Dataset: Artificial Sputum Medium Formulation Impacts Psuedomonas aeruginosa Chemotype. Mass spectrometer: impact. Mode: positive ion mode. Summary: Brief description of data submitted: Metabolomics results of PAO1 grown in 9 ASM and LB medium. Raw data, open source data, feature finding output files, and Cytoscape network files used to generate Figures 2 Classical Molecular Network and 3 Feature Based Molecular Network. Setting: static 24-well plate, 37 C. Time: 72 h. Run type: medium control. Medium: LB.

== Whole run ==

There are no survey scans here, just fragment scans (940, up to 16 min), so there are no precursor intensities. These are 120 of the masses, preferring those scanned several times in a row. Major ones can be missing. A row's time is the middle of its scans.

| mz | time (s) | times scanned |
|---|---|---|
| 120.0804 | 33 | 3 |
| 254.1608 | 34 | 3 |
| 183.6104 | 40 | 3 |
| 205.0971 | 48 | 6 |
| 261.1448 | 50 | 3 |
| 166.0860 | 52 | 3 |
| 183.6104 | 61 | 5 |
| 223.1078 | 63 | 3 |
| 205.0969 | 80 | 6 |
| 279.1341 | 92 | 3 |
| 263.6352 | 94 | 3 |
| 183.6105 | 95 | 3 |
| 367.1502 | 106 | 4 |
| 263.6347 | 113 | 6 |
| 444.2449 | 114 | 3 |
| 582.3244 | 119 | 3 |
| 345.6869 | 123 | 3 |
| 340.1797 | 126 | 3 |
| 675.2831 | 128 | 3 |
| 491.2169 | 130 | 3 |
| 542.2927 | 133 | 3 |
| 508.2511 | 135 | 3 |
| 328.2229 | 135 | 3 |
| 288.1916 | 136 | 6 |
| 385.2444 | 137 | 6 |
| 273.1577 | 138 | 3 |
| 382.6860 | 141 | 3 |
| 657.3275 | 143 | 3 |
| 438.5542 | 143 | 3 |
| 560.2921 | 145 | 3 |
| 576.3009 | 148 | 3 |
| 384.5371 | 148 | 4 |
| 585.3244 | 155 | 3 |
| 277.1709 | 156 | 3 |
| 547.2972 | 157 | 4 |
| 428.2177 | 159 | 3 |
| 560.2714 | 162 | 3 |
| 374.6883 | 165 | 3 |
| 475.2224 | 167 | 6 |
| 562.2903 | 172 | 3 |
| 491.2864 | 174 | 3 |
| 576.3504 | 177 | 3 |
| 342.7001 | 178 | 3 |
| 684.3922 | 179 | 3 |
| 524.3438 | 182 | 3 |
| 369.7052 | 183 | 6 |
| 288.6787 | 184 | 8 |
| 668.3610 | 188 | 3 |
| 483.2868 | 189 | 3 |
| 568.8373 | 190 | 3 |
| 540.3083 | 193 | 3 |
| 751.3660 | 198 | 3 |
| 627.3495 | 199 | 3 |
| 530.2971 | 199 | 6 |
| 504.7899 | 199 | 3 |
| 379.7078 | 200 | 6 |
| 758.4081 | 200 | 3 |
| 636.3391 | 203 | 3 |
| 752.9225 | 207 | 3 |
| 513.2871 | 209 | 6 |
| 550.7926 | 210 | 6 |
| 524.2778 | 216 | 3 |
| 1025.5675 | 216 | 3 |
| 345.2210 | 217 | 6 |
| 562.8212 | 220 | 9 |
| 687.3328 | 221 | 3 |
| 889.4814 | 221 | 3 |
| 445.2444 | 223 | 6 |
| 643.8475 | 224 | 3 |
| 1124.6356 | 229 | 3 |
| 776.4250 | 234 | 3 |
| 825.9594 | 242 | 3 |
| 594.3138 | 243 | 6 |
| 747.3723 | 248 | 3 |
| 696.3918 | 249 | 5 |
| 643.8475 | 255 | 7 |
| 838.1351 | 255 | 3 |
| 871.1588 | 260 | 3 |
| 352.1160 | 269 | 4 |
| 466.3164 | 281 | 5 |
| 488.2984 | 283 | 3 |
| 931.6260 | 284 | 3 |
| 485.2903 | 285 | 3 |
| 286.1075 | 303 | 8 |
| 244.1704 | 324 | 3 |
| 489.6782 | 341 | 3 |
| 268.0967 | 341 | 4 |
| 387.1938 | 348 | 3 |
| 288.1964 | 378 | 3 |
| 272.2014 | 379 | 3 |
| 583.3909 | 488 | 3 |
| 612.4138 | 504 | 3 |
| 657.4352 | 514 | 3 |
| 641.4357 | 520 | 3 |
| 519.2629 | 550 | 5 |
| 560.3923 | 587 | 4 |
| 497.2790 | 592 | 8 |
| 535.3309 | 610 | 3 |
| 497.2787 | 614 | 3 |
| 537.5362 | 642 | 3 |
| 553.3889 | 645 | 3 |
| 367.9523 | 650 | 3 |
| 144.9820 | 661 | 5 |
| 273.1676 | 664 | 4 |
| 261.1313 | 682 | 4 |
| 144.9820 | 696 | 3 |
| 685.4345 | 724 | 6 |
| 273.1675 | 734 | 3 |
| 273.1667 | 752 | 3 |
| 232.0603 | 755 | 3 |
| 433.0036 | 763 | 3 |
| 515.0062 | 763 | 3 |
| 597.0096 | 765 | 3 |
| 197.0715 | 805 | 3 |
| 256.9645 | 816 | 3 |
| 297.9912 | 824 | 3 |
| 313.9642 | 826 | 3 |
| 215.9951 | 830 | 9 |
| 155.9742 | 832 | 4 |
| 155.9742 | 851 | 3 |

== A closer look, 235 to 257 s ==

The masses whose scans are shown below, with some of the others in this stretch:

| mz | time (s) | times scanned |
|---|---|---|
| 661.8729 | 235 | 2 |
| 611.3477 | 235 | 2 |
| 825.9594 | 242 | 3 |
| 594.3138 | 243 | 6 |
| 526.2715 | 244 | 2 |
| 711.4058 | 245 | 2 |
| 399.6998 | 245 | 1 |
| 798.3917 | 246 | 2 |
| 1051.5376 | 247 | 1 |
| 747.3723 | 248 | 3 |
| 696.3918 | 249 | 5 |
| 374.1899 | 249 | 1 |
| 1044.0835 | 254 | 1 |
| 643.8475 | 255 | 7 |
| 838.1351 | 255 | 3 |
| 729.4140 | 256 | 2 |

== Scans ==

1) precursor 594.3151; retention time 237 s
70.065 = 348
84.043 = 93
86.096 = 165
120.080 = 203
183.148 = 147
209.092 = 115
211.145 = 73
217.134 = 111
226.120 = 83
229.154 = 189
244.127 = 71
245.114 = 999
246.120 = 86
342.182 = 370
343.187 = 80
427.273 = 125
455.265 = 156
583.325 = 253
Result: By mass alone: 120.080 C8H10N+, 86.096 C5H12N+, 70.065 C4H8N+. Often a marker: 120.080 (phenylalanine immonium), 86.096 (leucine or isoleucine immonium), 70.065 (proline immonium); isomers are possible.

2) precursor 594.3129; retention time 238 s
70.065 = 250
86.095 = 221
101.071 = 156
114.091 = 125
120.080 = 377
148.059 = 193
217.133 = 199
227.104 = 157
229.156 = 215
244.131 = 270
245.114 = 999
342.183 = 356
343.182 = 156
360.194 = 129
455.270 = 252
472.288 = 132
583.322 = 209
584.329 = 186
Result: By mass alone: 120.080 C8H10N+, 101.071 C4H9N2O+, 86.095 C5H12N+, 70.065 C4H8N+. Often a marker: 120.080 (phenylalanine immonium), 86.095 (leucine or isoleucine immonium), 70.065 (proline immonium); isomers are possible.

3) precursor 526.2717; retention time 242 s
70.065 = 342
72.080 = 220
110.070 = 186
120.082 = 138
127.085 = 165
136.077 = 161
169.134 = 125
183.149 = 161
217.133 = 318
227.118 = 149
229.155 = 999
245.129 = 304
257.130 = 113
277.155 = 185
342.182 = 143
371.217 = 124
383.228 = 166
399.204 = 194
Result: By mass alone: 120.082 C8H10N+, 72.080 C4H10N+, 70.065 C4H8N+. Often a marker: 70.065 (proline immonium); isomers are possible.

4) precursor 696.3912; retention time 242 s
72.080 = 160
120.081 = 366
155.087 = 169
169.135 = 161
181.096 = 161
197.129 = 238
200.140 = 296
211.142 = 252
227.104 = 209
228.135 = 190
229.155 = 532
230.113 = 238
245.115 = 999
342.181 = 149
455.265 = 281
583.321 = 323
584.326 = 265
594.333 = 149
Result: Tentative composition C32H54N7O10+.
Fragment ions: m/z 72.080 C4H10N+ | m/z 120.081 C8H10N+ | m/z 181.096 C9H13N2O2+ | m/z 197.129 C10H17N2O2+ | m/z 200.140 C9H18N3O2+ | m/z 227.104 C11H11N6+ | m/z 228.135 C10H18N3O3+ | m/z 229.155 C11H21N2O3+ | m/z 342.181 C19H24N3O3+ | m/z 584.326 C27H46N5O9+ | m/z 594.333 C30H48N3O9+
Candidates for C32H53N7O10 [M+H]+, with the chance of each: CC(C)CC(NC(=O)C1CCCN1C(=O)C(NC(=O)C1CCCN1C(=O)C(CCC(=O)O)NC(=O)C(C)NC(=O)C(C)N)C(C)C)C(=O)O: 0.08 | CC(C)CC(NC(=O)C(NC(N)=O)C(C)C)C(=O)N1CCCC1C(=O)NC(C(=O)N1CCCC1C(=O)NC(CCC(=O)O)C(=O)O)C(C)C (in silico): 0.06 | not listed: 0.86

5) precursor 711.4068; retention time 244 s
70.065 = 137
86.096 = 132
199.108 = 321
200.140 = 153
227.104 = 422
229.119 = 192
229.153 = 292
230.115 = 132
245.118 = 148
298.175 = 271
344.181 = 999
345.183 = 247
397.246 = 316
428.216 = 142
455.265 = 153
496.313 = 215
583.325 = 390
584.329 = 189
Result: By mass alone: 86.096 C5H12N+, 70.065 C4H8N+.

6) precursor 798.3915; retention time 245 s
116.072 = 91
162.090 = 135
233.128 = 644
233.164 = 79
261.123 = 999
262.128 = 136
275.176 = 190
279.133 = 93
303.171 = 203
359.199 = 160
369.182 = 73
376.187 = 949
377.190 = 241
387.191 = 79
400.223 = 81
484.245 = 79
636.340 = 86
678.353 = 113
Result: C40H56N5O12+; most likely C40H55N5O12 as [M+H]+. No structure assigned.
Fragment ions: m/z 162.090 C10H12NO+ | m/z 233.128 C13H17N2O2+ | m/z 233.164 C14H21N2O+ | m/z 261.123 C14H17N2O3+ | m/z 275.176 C16H23N2O2+ | m/z 279.133 C14H19N2O4+ | m/z 303.171 C17H23N2O3+ | m/z 376.187 C19H26N3O5+ | m/z 387.191 C21H27N2O5+ | m/z 400.223 C22H30N3O4+ | m/z 636.340 C34H46N5O7+
Candidates for C40H55N5O12 [M+H]+, with the chance of each: CC(C)CC(NC(=O)C(Cc1ccccc1)NCC(=O)C(O)C(O)C(O)CO)C(=O)N1CCCC1C(=O)NC(Cc1ccc(O)cc1)C(=O)N1CCCC1C(=O)O (in silico): 0.11 | not listed: 0.89

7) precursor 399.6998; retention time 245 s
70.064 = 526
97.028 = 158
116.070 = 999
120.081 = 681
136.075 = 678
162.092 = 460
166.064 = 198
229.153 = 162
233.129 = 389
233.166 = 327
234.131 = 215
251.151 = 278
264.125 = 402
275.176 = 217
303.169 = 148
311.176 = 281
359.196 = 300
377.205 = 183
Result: By mass alone: 120.081 C8H10N+, 116.070 C5H10NO2+, 70.064 C4H8N+. Often a marker: 120.081 (phenylalanine immonium), 70.064 (proline immonium); isomers are possible.

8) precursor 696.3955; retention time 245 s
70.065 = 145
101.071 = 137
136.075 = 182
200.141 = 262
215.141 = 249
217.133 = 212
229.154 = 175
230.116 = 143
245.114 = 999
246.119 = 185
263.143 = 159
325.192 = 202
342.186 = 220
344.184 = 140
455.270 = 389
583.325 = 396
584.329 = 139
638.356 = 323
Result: By mass alone: 101.071 C4H9N2O+, 70.065 C4H8N+.

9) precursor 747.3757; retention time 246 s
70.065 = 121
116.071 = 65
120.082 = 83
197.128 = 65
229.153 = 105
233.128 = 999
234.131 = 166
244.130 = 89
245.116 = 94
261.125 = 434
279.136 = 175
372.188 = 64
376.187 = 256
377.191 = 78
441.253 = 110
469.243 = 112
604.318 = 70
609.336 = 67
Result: Tentative composition C39H51N6O9+. This scan alone may not settle the call.
Fragment ions: m/z 70.065 C4H8N+ | m/z 116.071 C5H10NO2+ | m/z 197.128 C10H17N2O2+ | m/z 233.128 C13H17N2O2+ | m/z 244.130 C10H18N3O4+ | m/z 261.125 C14H17N2O3+ | m/z 372.188 C15H26N5O6+

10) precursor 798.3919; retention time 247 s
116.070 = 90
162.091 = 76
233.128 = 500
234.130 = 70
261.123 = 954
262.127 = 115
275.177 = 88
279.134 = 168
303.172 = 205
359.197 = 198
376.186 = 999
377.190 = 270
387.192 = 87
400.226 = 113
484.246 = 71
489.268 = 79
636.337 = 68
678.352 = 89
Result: C40H56N5O12+; most likely C40H55N5O12 as [M+H]+. No structure assigned.
Fragment ions: m/z 116.070 C5H10NO2+ | m/z 162.091 C10H12NO+ | m/z 233.128 C13H17N2O2+ | m/z 261.123 C14H17N2O3+ | m/z 275.177 C16H23N2O2+ | m/z 279.134 C14H19N2O4+ | m/z 376.186 C19H26N3O5+ | m/z 387.192 C21H27N2O5+
Candidates for C40H55N5O12 [M+H]+, with the chance of each: CC(C)CC(NC(=O)C(Cc1ccccc1)NCC(=O)C(O)C(O)C(O)CO)C(=O)N1CCCC1C(=O)NC(Cc1ccc(O)cc1)C(=O)N1CCCC1C(=O)O (in silico): 0.11 | not listed: 0.89

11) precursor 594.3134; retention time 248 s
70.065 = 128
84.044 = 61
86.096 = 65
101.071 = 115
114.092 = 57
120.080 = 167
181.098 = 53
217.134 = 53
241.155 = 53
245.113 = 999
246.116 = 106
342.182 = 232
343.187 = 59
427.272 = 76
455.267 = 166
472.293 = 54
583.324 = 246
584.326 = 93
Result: By mass alone: 120.080 C8H10N+, 101.071 C4H9N2O+, 86.096 C5H12N+, 84.044 C4H6NO+, 70.065 C4H8N+. Often a marker: 120.080 (phenylalanine immonium); isomers are possible.

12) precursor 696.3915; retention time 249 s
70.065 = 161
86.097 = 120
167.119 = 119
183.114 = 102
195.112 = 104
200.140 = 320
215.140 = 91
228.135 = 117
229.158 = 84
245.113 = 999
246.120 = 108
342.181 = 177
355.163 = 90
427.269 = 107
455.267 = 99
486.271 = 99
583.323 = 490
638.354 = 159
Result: By mass alone: 167.119 C9H15N2O+, 86.097 C5H12N+, 70.065 C4H8N+. Often a marker: 70.065 (proline immonium); isomers are possible.

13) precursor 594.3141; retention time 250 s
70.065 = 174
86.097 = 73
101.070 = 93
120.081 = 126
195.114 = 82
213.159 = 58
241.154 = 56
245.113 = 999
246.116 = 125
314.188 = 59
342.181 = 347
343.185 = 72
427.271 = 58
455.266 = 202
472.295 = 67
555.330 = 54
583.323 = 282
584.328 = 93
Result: By mass alone: 120.081 C8H10N+, 101.070 C4H9N2O+, 86.097 C5H12N+, 70.065 C4H8N+. Often a marker: 70.065 (proline immonium); isomers are possible.

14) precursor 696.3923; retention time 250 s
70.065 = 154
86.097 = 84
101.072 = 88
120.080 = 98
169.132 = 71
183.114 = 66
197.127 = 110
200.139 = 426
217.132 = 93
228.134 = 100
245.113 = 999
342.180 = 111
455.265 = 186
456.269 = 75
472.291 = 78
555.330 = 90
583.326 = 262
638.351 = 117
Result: Tentative composition C36H58NO12+. The call may need more than this one scan.
Fragment ions: m/z 455.265 C24H39O8+ | m/z 472.291 C24H42NO8+ | m/z 555.330 C33H47O7+ | m/z 583.326 C34H47O8+ | m/z 638.351 C33H52NO11+

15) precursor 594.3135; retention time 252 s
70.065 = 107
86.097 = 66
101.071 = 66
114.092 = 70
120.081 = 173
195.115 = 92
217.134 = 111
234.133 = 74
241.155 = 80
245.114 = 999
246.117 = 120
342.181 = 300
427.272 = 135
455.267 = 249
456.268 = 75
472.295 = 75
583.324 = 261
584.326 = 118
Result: By mass alone: 120.081 C8H10N+, 114.092 C6H12NO+, 101.071 C4H9N2O+, 86.097 C5H12N+, 70.065 C4H8N+. Often a marker: 120.081 (phenylalanine immonium); isomers are possible.

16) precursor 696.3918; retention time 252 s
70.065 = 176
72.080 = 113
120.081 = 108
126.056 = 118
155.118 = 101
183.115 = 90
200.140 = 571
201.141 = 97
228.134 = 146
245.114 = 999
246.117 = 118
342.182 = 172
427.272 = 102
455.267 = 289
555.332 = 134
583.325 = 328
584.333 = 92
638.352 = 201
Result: By mass alone: 155.118 C8H15N2O+, 126.056 C6H8NO2+, 120.081 C8H10N+, 72.080 C4H10N+, 70.065 C4H8N+. Often a marker: 70.065 (proline immonium); isomers are possible.

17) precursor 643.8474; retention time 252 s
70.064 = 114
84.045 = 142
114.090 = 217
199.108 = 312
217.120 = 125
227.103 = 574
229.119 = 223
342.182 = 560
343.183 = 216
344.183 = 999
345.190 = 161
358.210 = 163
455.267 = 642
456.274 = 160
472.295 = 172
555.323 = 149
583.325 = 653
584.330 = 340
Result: By mass alone: 84.045 C4H6NO+, 70.064 C4H8N+.

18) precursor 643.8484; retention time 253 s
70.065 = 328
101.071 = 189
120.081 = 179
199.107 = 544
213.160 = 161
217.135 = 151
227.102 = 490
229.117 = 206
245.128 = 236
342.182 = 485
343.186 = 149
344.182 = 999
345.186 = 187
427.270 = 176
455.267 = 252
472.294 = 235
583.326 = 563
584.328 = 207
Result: By mass alone: 120.081 C8H10N+, 101.071 C4H9N2O+, 70.065 C4H8N+. Often a marker: 120.081 (phenylalanine immonium), 70.065 (proline immonium); isomers are possible.

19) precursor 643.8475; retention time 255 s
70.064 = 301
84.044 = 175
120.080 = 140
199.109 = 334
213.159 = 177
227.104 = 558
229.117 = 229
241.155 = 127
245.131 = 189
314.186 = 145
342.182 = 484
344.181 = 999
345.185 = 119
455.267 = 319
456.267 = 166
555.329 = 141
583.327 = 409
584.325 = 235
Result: By mass alone: 84.044 C4H6NO+, 70.064 C4H8N+. Often a marker: 84.044 (glutamate or glutamine fragment), 70.064 (proline immonium); isomers are possible.

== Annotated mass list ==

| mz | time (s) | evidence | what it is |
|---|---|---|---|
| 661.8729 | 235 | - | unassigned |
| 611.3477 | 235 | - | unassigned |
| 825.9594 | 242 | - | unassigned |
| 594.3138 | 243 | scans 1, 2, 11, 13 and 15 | unassigned |
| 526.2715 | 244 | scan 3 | unassigned |
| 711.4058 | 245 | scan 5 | unassigned |
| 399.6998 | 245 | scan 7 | unassigned |
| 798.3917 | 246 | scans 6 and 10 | probably C40H55N5O12 [M+H]+ |
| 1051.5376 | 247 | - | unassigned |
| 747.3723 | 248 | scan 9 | tentatively C39H51N6O9+ |
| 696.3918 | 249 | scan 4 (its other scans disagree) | tentatively C32H54N7O10+ |
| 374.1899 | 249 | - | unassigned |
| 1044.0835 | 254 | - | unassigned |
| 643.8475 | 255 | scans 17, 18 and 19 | unassigned |
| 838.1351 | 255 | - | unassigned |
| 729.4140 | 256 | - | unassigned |